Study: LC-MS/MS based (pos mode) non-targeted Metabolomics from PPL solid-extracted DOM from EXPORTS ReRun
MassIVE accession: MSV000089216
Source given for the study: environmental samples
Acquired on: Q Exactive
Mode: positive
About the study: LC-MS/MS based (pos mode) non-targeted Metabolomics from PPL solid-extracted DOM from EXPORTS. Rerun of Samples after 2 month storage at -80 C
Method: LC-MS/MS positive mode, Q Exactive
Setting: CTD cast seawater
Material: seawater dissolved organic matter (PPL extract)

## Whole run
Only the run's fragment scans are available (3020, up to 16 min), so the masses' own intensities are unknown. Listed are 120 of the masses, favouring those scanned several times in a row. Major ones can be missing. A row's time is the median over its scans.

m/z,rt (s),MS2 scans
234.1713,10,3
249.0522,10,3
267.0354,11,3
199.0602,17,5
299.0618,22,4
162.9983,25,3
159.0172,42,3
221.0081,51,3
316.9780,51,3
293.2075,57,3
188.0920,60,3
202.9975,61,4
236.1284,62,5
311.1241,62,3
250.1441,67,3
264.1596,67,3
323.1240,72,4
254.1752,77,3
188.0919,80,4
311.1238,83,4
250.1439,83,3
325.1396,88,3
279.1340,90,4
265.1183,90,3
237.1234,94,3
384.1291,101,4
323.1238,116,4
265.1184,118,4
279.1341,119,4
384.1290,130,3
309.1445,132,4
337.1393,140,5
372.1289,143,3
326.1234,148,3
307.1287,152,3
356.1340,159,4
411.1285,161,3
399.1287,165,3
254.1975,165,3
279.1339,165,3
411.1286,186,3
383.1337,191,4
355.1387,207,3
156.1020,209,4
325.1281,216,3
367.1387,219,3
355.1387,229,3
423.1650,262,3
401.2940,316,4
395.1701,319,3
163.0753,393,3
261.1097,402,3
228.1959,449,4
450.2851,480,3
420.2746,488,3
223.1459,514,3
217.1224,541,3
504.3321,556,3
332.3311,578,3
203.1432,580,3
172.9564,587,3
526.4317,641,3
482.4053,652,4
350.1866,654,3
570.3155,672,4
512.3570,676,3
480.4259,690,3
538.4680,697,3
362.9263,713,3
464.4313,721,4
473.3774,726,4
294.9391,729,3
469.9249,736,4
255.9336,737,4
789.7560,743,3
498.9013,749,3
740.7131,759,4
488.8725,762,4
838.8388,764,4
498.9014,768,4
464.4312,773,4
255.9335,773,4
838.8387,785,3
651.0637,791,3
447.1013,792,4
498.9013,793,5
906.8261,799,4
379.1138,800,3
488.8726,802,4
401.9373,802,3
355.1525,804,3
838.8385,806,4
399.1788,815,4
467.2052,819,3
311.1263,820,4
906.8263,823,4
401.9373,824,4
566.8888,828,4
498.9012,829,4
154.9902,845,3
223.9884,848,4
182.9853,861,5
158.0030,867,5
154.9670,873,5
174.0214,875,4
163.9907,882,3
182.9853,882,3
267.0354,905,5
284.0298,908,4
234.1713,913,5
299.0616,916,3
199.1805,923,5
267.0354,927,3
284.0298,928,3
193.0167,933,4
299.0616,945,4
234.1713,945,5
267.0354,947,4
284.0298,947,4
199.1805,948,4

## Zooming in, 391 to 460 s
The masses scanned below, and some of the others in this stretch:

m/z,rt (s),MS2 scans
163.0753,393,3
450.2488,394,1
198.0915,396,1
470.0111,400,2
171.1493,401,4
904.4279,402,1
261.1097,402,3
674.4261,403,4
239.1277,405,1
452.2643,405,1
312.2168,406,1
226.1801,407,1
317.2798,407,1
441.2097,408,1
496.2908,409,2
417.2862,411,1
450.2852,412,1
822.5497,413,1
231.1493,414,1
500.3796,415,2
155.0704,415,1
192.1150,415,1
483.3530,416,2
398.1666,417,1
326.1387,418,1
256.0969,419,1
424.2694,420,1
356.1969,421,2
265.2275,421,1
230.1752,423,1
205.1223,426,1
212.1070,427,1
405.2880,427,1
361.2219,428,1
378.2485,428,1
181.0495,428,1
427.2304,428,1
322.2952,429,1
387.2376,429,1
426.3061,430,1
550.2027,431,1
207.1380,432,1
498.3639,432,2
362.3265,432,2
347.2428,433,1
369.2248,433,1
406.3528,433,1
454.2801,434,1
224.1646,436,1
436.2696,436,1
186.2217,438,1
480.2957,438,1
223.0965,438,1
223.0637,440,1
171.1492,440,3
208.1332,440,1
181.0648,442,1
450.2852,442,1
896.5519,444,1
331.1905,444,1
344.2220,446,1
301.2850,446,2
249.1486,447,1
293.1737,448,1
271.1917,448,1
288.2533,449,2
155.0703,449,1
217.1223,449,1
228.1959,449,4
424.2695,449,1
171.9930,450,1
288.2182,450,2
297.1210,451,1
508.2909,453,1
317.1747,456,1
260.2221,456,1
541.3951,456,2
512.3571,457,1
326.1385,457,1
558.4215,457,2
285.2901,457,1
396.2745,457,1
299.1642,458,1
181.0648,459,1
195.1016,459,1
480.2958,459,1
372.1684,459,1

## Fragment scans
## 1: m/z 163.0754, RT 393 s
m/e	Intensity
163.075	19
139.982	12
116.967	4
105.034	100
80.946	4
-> Ion formula C10H11O2+; adduct and structure open.
Peak assignments:
  105.034 = C7H5O+ (loss of C3H6O)
  163.075 = precursor
Candidates for C10H10O2 [M+H]+, with the chance of each:
  Allyl benzoate, C=CCOC(=O)c1ccccc1 (48%)
  Benzoylacetone, CC(=O)CC(=O)c1ccccc1 (17%)
  not listed (35%)

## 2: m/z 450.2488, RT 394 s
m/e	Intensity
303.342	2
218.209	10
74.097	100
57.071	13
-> Fragments with one fitting formula: 74.097 C4H12N+. Ranked ion formulas (unconfirmed): C24H36NO7+ 0.24.

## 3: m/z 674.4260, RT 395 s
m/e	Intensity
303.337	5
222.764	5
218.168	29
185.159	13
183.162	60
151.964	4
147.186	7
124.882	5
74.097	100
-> Fragments with one fitting formula: 74.097 C4H12N+. Ranked ion formulas (unconfirmed): C38H60NO9+ 0.46.

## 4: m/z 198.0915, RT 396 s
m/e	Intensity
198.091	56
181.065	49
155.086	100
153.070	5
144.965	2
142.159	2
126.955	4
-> Ion formula C13H12NO+; adduct and structure open. Likely class: Benzene and substituted derivatives.
Peak assignments:
  153.070 = C12H9+ (loss of CH3NO)
  155.086 = C12H11+ (loss of HNCO)
  181.065 = C13H9O+ (loss of NH3)
  198.091 = precursor

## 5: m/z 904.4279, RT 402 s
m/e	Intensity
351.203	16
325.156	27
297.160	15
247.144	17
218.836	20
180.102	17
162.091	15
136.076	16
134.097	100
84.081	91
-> Fragments with one fitting formula: 134.097 C9H12N+, 84.081 C5H10N+. Possible markers: 84.081 (lysine or pipecolate immonium).

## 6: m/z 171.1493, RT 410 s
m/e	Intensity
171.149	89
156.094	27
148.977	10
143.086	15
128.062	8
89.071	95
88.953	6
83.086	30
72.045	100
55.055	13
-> Likely formula C9H18N2O ([M+H]+, ion C9H19N2O+).
Peak assignments:
  55.055 = C4H7+ (loss of C5H12N2O)
  72.045 = C3H6NO+ (loss of C6H13N)
  83.086 = C6H11+ (loss of C3H8N2O)
  89.071 = C3H9N2O+ (loss of C6H10)
  171.149 = precursor
Candidates for C9H18N2O [M+H]+, with the chance of each:
  3-Cyclohexyl-1,1-dimethylurea, CN(C)C(=O)NC1CCCCC1 (49%)
  not listed (51%)

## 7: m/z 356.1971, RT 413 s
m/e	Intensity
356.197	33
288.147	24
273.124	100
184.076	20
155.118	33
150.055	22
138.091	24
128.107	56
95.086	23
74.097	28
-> Ion formula probably C20H26N3O3+.
Peak assignments:
  74.097 = C4H12N+
  95.086 = C7H11+
  128.107 = C7H14NO+
  138.091 = C8H12NO+
  150.055 = C8H8NO2+
  155.118 = C8H15N2O+
  184.076 = C12H10NO+ (loss of C8H16N2O2)
  273.124 = C15H17N2O3+ (loss of C5H9N)
  288.147 = C16H20N2O3+•
  356.197 = precursor

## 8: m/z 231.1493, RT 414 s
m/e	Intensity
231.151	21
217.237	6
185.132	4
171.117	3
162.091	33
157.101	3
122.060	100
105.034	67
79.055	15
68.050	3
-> Likely formula C14H18N2O ([M+H]+, ion C14H19N2O+).
Peak assignments:
  79.055 = C6H7+ (loss of C8H12N2O)
  105.034 = C7H5O+ (loss of C7H14N2)
  122.060 = C7H8NO+ (loss of C7H11N)
  162.091 = C10H12NO+ (loss of C4H7N)
  231.151 = precursor

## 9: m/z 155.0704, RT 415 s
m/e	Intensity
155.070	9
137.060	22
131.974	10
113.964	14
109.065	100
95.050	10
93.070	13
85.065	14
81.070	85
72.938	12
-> Likely formula C8H10O3 ([M+H]+, ion C8H11O3+).
Peak assignments:
  81.070 = C6H9+ (loss of C2H2O3)
  85.065 = C5H9O+ (loss of C3H2O2)
  93.070 = C7H9+ (loss of CH2O3)
  95.050 = C6H7O+ (loss of C2H4O2)
  109.065 = C7H9O+ (loss of CH2O2)
  137.060 = C8H9O2+ (loss of H2O)
  155.070 = precursor

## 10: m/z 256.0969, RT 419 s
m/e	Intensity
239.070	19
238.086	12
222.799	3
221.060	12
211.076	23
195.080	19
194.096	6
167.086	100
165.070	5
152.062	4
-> Ion formula C15H14NO3+; adduct and structure open.
Peak assignments:
  165.070 = C13H9+ (loss of C2H5NO3)
  167.086 = C13H11+ (loss of C2H3NO3)
  195.080 = C14H11O+ (loss of CH3NO2)
  211.076 = C14H11O2+ (loss of CH3NO)
  221.060 = C15H9O2+ (loss of H2O + NH3)

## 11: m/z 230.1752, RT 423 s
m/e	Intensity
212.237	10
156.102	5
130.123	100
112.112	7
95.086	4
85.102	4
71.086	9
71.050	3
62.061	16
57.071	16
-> C12H23NO3, [M+H]+: Icaridin or an isomer (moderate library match). CCC(C)OC(=O)N1CCCCC1CCO.
Peak assignments:
  71.050 = C4H7O+ (loss of C8H17NO2)
  95.086 = C7H11+ (loss of C5H13NO3)
  112.112 = C7H14N+ (loss of C5H10O3)
  130.123 = C7H16NO+ (loss of C5H8O2)
  156.102 = C8H14NO2+ (loss of C4H10O)

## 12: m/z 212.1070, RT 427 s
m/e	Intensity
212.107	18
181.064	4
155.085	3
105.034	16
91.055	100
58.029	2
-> Ion formula C14H14NO+; adduct and structure open. Likely class: Benzene and substituted derivatives.
Peak assignments:
  91.055 = C7H7+ (loss of C7H7NO)
  105.034 = C7H5O+ (loss of C7H9N)
  212.107 = precursor

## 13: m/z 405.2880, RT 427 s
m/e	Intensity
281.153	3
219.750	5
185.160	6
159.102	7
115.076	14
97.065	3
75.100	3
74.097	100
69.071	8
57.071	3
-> Fragments with one fitting formula: 159.102 C8H15O3+, 115.076 C6H11O2+, 74.097 C4H12N+, 69.071 C5H9+.

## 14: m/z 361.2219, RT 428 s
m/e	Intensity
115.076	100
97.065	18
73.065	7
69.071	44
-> Likely formula C18H32O7 ([M+H]+, ion C18H33O7+).
Peak assignments:
  69.071 = C5H9+
  73.065 = C4H9O+
  97.065 = C6H9O+
  115.076 = C6H11O2+
Candidates for C18H32O7 [M+H]+, with the chance of each:
  6-[6-(6-hydroxyhexanoyloxy)hexanoyloxy]hexanoic acid, O=C(O)CCCCCOC(=O)CCCCCOC(=O)CCCCCO (16%)
  CCCC(O)CC(=O)OC(CCC)CC(=O)OC(CCC)CC(=O)O (in silico) (5%)
  not listed (79%)

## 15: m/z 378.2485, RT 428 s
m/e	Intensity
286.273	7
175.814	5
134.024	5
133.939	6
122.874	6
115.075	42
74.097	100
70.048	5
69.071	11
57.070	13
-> Appears at about the same time as scan 14, and together they fit one molecule, C18H32O7, as [M+H]+ there and [M+NH4]+ here. So this ion is probably C18H36NO7+.
Peak assignments:
  57.070 = C4H9+
  69.071 = C5H9+
  74.097 = C4H12N+
  115.075 = C6H11O2+
  134.024 = C7H4NO2+

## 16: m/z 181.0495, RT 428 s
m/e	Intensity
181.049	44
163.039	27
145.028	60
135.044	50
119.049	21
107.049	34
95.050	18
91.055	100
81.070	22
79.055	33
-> Ion formula C9H9O4+; adduct and structure open.
Peak assignments:
  79.055 = C6H7+ (loss of C3H2O4)
  81.070 = C6H9+ (loss of C3O4)
  91.055 = C7H7+ (loss of C2H2O4)
  95.050 = C6H7O+ (loss of C3H2O3)
  107.049 = C7H7O+ (loss of C2H2O3)
  119.049 = C8H7O+ (loss of CH2O3)
  135.044 = C8H7O2+ (loss of CH2O2)
  145.028 = C9H5O2+ (loss of 2 H2O)
  163.039 = C9H7O3+ (loss of H2O)
  181.049 = precursor

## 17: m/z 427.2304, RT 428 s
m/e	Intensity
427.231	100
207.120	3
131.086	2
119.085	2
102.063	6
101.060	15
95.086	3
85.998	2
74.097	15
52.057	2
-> Fragments with one fitting formula: 131.086 C10H11+, 101.060 C5H9O2+, 95.086 C7H11+, 74.097 C4H12N+.

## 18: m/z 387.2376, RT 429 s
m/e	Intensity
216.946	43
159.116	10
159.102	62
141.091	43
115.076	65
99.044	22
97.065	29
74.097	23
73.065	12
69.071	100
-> Ion formula probably C20H35O7+. A better scan would help confirm this.
Peak assignments:
  69.071 = C5H9+
  73.065 = C4H9O+
  97.065 = C6H9O+
  99.044 = C5H7O2+
  115.076 = C6H11O2+
  141.091 = C8H13O2+
  159.102 = C8H15O3+

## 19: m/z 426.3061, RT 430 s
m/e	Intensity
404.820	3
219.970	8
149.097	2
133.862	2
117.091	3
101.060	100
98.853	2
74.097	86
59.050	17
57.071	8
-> Ion formula probably C20H44NO8+. This ion alone may not settle the call.
Peak assignments:
  57.071 = C4H9+
  59.050 = C3H7O+
  74.097 = C4H12N+
  101.060 = C5H9O2+

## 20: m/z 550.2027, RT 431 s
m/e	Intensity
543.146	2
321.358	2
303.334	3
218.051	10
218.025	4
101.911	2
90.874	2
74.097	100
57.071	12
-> Fragments with one fitting formula: 74.097 C4H12N+. Ranked ion formulas (unconfirmed): C31H34Cl2N3O2+ 0.18; C25H32N3O11+ 0.09.

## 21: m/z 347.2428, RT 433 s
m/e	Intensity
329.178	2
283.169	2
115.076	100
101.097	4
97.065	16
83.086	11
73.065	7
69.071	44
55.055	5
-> [M+H]+ of C18H34O6; a weak lead is 6-(6-hydroxyhexanoyloxy)hexyl 6-hydroxyhexanoate, O=C(CCCCCO)OCCCCCCOC(=O)CCCCCO or something close to it.
Peak assignments:
  55.055 = C4H7+
  69.071 = C5H9+
  73.065 = C4H9O+
  83.086 = C6H11+
  97.065 = C6H9O+
  115.076 = C6H11O2+
Candidates for C18H34O6 [M+H]+, with the chance of each:
  6-(6-hydroxyhexanoyloxy)hexyl 6-hydroxyhexanoate, O=C(CCCCCO)OCCCCCCOC(=O)CCCCCO (31%)
  O=C(CCCCCO)OCCCCCC(=O)OCCCCCCO (in silico) (3%)
  not listed (66%)

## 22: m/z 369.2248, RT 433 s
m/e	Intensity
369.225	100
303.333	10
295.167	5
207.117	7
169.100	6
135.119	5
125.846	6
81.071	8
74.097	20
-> Appears at about the same time as scan 21, and together they fit one molecule, C18H34O6, as [M+H]+ there and [M+Na]+ here. The ion is then C18H34NaO6+.

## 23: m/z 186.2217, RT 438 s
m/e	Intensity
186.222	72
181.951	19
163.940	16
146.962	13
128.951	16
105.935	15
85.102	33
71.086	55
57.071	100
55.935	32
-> Ion formula C12H28N+; adduct and structure open.
Peak assignments:
  57.071 = C4H9+ (loss of C8H19N)
  71.086 = C5H11+ (loss of C7H17N)
  85.102 = C6H13+ (loss of C6H15N)
  186.222 = precursor

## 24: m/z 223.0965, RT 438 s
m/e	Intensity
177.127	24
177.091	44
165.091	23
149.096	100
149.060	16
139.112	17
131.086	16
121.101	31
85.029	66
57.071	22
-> Likely formula C12H14O4 ([M+H]+, ion C12H15O4+).
Peak assignments:
  57.071 = C4H9+ (loss of C8H6O4)
  85.029 = C4H5O2+ (loss of C8H10O2)
  121.101 = C9H13+ (loss of C3H2O4)
  131.086 = C10H11+ (loss of C2H4O4)
  139.112 = C9H15O+ (loss of C3O3)
  149.060 = C9H9O2+ (loss of C3H6O2)
  149.096 = C10H13O+ (loss of C2H2O3)
  165.091 = C10H13O2+ (loss of C2H2O2)
  177.091 = C11H13O2+ (loss of CH2O2)

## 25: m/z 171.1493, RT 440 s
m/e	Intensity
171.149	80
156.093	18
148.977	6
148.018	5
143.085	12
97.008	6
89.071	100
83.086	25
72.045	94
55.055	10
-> Likely formula C9H18N2O ([M+H]+, ion C9H19N2O+).
Peak assignments:
  55.055 = C4H7+ (loss of C5H12N2O)
  72.045 = C3H6NO+ (loss of C6H13N)
  83.086 = C6H11+ (loss of C3H8N2O)
  89.071 = C3H9N2O+ (loss of C6H10)
  171.149 = precursor
Candidates for C9H18N2O [M+H]+, with the chance of each:
  3-Cyclohexyl-1,1-dimethylurea, CN(C)C(=O)NC1CCCCC1 (49%)
  not listed (51%)

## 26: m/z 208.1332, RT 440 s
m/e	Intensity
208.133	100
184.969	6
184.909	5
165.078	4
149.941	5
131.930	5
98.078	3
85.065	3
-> Reads as inorganic or metal-containing ion.

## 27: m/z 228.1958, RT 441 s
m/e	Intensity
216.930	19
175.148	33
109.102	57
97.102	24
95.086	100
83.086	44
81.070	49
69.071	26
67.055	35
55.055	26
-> Ion formula C13H26NO2+; adduct and structure open. Likely class: Fatty Acyls.
Peak assignments:
  55.055 = C4H7+ (loss of C9H19NO2)
  67.055 = C5H7+ (loss of C8H19NO2)
  69.071 = C5H9+ (loss of C8H17NO2)
  81.070 = C6H9+ (loss of C7H17NO2)
  83.086 = C6H11+ (loss of C7H15NO2)
  95.086 = C7H11+ (loss of C6H15NO2)
  97.102 = C7H13+ (loss of C6H13NO2)
  109.102 = C8H13+ (loss of C5H13NO2)
  175.148 = C13H19+ (loss of 2 H2O + NH3)

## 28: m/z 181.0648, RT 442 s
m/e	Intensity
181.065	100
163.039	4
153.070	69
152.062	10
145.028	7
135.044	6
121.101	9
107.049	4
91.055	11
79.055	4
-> Ion formula C13H9O+; adduct and structure open.
Peak assignments:
  152.062 = C12H8+•
  153.070 = C12H9+ (loss of CO)
  181.065 = precursor
Candidates, with the chance of each:
  Fluorenone, O=C1c2ccccc2-c2ccccc21 as [M+H]+ (14%)
  4-phenylbenzoic-acid, O=C(O)c1ccc(-c2ccccc2)cc1 as [M+H-H2O]+ (4%)
  2-phenylbenzoic acid, O=C(O)c1ccccc1-c1ccccc1 as [M+H-H2O]+ (4%)
  Phenalen-1-one, O=C1C=Cc2cccc3cccc1c23 as [M+H]+ (3%)
  not listed (75%)

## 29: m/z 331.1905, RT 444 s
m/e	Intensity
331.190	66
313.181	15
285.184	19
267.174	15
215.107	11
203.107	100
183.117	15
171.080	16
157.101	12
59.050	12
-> Ion formula C20H27O4+; adduct and structure open.
Peak assignments:
  59.050 = C3H7O+
  157.101 = C12H13+ (loss of C8H14O4)
  171.080 = C12H11O+ (loss of C8H16O3)
  183.117 = C14H15+ (loss of C6H12O4)
  203.107 = C13H15O2+ (loss of C7H12O2)
  215.107 = C14H15O2+ (loss of C6H12O2)
  313.181 = C20H25O3+ (loss of H2O)
  331.190 = precursor

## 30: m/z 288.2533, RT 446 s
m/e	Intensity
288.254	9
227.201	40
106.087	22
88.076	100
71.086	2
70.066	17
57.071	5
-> Level 2: Lauryl diethanolamide | C16H33NO3 | [M+H]+ | CCCCCCCCCCCC(=O)N(CCO)CCO Branching and double-bond position are not determined by this spectrum.
Peak assignments:
  70.066 = C4H8N+
  71.086 = C5H11+
  88.076 = C4H10NO+
  106.087 = C4H12NO2+ (loss of C12H22O)
  227.201 = C14H27O2+ (loss of C2H7NO)
  288.254 = precursor

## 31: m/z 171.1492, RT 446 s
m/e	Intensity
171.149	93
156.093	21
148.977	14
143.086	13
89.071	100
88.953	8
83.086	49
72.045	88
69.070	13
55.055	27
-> Likely formula C9H18N2O ([M+H]+, ion C9H19N2O+).
Peak assignments:
  55.055 = C4H7+ (loss of C5H12N2O)
  69.070 = C5H9+ (loss of C4H10N2O)
  72.045 = C3H6NO+ (loss of C6H13N)
  83.086 = C6H11+ (loss of C3H8N2O)
  89.071 = C3H9N2O+ (loss of C6H10)
  171.149 = precursor
Candidates for C9H18N2O [M+H]+, with the chance of each:
  3-Cyclohexyl-1,1-dimethylurea, CN(C)C(=O)NC1CCCCC1 (49%)
  not listed (51%)

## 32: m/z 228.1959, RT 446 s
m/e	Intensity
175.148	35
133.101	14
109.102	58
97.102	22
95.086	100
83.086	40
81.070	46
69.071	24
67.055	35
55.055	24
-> Ion formula C13H26NO2+; adduct and structure open.
Peak assignments:
  55.055 = C4H7+ (loss of C9H19NO2)
  67.055 = C5H7+ (loss of C8H19NO2)
  69.071 = C5H9+ (loss of C8H17NO2)
  81.070 = C6H9+ (loss of C7H17NO2)
  83.086 = C6H11+ (loss of C7H15NO2)
  95.086 = C7H11+ (loss of C6H15NO2)
  97.102 = C7H13+ (loss of C6H13NO2)
  109.102 = C8H13+ (loss of C5H13NO2)
  133.101 = C10H13+
  175.148 = C13H19+ (loss of 2 H2O + NH3)

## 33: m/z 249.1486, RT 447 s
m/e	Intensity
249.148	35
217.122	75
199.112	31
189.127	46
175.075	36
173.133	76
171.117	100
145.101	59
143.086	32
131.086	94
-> Likely formula C15H20O3 ([M+H]+, ion C15H21O3+).
Peak assignments:
  131.086 = C10H11+ (loss of C5H10O3)
  143.086 = C11H11+ (loss of C4H10O3)
  145.101 = C11H13+ (loss of C4H8O3)
  171.117 = C13H15+ (loss of C2H6O3)
  173.133 = C13H17+ (loss of C2H4O3)
  175.075 = C11H11O2+ (loss of C4H10O)
  189.127 = C13H17O+ (loss of C2H4O2)
  199.112 = C14H15O+
  217.122 = C14H17O2+ (loss of CH4O)
  249.148 = precursor

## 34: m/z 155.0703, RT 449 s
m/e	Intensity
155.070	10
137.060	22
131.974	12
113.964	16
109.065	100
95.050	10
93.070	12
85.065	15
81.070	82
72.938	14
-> Likely formula C8H10O3 ([M+H]+, ion C8H11O3+).
Peak assignments:
  81.070 = C6H9+ (loss of C2H2O3)
  85.065 = C5H9O+ (loss of C3H2O2)
  93.070 = C7H9+ (loss of CH2O3)
  95.050 = C6H7O+ (loss of C2H4O2)
  109.065 = C7H9O+ (loss of CH2O2)
  137.060 = C8H9O2+ (loss of H2O)
  155.070 = precursor

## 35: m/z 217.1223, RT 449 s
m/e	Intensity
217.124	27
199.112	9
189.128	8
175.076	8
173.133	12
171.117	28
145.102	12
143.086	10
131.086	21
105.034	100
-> Ion formula C14H17O2+; adduct and structure open.
Peak assignments:
  105.034 = C7H5O+ (loss of C7H12O)
  131.086 = C10H11+ (loss of C4H6O2)
  143.086 = C11H11+ (loss of C3H6O2)
  145.102 = C11H13+ (loss of C3H4O2)
  171.117 = C13H15+ (loss of CH2O2)
  173.133 = C13H17+ (loss of CO2)
  175.076 = C11H11O2+ (loss of C3H6)
  189.128 = C13H17O+ (loss of CO)
  199.112 = C14H15O+ (loss of H2O)
  217.124 = precursor

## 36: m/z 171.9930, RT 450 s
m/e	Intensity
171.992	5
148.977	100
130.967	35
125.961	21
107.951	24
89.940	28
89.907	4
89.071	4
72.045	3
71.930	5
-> Reads as inorganic or metal-containing ion.

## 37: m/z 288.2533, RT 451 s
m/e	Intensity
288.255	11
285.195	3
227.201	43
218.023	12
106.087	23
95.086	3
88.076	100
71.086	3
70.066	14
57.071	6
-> Lauryl diethanolamide, C16H33NO3, [M+H]+, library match (level 2). SMILES CCCCCCCCCCCC(=O)N(CCO)CCO Branching and double-bond position are not determined by this spectrum.
Peak assignments:
  70.066 = C4H8N+
  71.086 = C5H11+
  88.076 = C4H10NO+
  95.086 = C7H11+
  106.087 = C4H12NO2+ (loss of C12H22O)
  227.201 = C14H27O2+ (loss of C2H7NO)
  288.255 = precursor

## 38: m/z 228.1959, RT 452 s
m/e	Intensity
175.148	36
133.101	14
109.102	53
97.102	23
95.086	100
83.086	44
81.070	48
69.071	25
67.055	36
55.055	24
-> Ion formula C13H26NO2+; adduct and structure open. Likely class: Fatty Acyls.
Peak assignments:
  55.055 = C4H7+ (loss of C9H19NO2)
  67.055 = C5H7+ (loss of C8H19NO2)
  69.071 = C5H9+ (loss of C8H17NO2)
  81.070 = C6H9+ (loss of C7H17NO2)
  83.086 = C6H11+ (loss of C7H15NO2)
  95.086 = C7H11+ (loss of C6H15NO2)
  97.102 = C7H13+ (loss of C6H13NO2)
  109.102 = C8H13+ (loss of C5H13NO2)
  133.101 = C10H13+
  175.148 = C13H19+ (loss of 2 H2O + NH3)

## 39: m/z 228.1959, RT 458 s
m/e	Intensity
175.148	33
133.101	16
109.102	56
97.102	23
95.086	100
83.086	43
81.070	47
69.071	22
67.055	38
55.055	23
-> Ion formula C13H26NO2+; adduct and structure open.
Peak assignments:
  55.055 = C4H7+ (loss of C9H19NO2)
  67.055 = C5H7+ (loss of C8H19NO2)
  69.071 = C5H9+ (loss of C8H17NO2)
  81.070 = C6H9+ (loss of C7H17NO2)
  83.086 = C6H11+ (loss of C7H15NO2)
  95.086 = C7H11+ (loss of C6H15NO2)
  97.102 = C7H13+ (loss of C6H13NO2)
  109.102 = C8H13+ (loss of C5H13NO2)
  133.101 = C10H13+
  175.148 = C13H19+ (loss of 2 H2O + NH3)

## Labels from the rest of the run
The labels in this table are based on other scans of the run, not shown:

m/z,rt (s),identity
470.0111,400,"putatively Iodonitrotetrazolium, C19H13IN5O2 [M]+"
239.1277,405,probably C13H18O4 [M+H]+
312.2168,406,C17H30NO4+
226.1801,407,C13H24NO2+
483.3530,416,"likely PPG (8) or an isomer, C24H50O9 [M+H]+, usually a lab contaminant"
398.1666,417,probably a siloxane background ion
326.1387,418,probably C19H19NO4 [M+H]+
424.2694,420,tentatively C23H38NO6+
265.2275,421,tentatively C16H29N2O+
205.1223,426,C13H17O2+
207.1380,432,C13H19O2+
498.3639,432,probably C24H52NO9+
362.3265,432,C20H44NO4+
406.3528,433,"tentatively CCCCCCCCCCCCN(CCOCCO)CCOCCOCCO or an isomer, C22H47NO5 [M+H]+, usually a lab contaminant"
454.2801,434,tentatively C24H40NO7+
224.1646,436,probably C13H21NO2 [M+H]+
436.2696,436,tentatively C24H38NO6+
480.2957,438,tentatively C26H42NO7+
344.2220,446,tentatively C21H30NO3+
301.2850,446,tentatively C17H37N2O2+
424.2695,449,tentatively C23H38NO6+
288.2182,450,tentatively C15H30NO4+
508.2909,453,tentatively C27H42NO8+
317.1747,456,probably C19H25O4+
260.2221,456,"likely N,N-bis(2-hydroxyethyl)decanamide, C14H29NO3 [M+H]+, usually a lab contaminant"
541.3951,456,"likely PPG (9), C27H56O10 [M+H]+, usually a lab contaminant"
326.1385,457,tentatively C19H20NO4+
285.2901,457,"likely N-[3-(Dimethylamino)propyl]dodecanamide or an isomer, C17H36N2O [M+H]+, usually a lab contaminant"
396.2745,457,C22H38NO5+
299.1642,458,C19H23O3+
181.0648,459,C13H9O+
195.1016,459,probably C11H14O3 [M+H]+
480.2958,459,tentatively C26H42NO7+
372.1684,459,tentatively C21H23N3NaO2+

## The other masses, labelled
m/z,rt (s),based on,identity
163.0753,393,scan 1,C10H11O2+
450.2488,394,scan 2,not assigned
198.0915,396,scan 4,C13H12NO+
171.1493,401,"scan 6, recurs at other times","probably C9H18N2O [M+H]+ (perhaps background, or a peak's tail)"
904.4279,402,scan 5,not assigned
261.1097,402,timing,probably [M+Na]+ of the molecule that gives 239.1277 (C13H18O4)
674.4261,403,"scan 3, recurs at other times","not assigned (perhaps background, or a peak's tail)"
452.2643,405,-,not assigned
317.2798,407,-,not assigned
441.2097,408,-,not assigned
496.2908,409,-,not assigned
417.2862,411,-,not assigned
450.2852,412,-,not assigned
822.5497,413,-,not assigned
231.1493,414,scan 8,probably C14H18N2O [M+H]+
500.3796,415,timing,"probably [M+NH4]+ of the molecule that gives 483.3530 (likely PPG (8) or an isomer), usually a lab contaminant"
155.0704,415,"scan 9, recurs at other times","probably C8H10O3 [M+H]+ (perhaps background, or a peak's tail)"
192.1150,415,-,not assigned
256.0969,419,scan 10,C15H14NO3+
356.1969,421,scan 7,tentatively C20H26N3O3+
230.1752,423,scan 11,"tentatively Icaridin or an isomer, C12H23NO3 [M+H]+"
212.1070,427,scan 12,C14H14NO+
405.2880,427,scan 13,not assigned
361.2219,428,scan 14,probably C18H32O7 [M+H]+
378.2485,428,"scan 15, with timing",probably [M+NH4]+ of the molecule that gives 361.2219 (C18H32O7)
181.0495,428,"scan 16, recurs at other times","C9H9O4+ (perhaps background, or a peak's tail)"
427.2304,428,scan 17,not assigned
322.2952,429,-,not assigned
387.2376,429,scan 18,tentatively C20H35O7+
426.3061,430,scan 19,tentatively C20H44NO8+
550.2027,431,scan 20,not assigned
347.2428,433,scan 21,"tentatively 6-(6-hydroxyhexanoyloxy)hexyl 6-hydroxyhexanoate or an isomer, C18H34O6 [M+H]+"
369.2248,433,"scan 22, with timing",probably [M+Na]+ of the molecule that gives 347.2428 (C18H34O6)
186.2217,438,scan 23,C12H28N+
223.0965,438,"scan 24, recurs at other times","probably C12H14O4 [M+H]+ (perhaps background, or a peak's tail)"
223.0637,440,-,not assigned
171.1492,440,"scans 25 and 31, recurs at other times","probably C9H18N2O [M+H]+ (perhaps background, or a peak's tail)"
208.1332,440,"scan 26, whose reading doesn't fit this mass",not assigned
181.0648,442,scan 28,C13H9O+
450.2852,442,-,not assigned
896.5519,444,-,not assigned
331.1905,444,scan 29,C20H27O4+
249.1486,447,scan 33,probably C15H20O3 [M+H]+
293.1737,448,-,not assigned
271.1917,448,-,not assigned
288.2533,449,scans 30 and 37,"putatively Lauryl diethanolamide or an isomer, C16H33NO3 [M+H]+, usually a lab contaminant"
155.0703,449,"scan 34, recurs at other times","probably C8H10O3 [M+H]+ (perhaps background, or a peak's tail)"
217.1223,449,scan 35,C14H17O2+
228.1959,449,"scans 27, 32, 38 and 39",C13H26NO2+
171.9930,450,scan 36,probably an inorganic or metal-containing ion
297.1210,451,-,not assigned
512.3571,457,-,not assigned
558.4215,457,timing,"probably [M+NH4]+ of the molecule that gives 541.3951 (likely PPG (9)), usually a lab contaminant"

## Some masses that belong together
- At 405 s, 2 masses probably come from one molecule, C13H18O4: 239.1277 [M+H]+ and 261.1097 [M+Na]+.
- At 416 s, 2 masses probably come from one molecule, likely PPG (8) or an isomer (C24H50O9), usually a lab contaminant: 483.3530 [M+H]+ and 500.3796 [M+NH4]+.
- At 428 s, 2 masses probably come from one molecule, C18H32O7: 361.2219 [M+H]+ and 378.2485 [M+NH4]+.
- At 433 s, 2 masses probably come from one molecule, tentatively 6-(6-hydroxyhexanoyloxy)hexyl 6-hydroxyhexanoate or an isomer (C18H34O6): 347.2428 [M+H]+ and 369.2248 [M+Na]+.
- At 456 s, 2 masses probably come from one molecule, likely PPG (9) (C27H56O10), usually a lab contaminant: 541.3951 [M+H]+ and 558.4215 [M+NH4]+.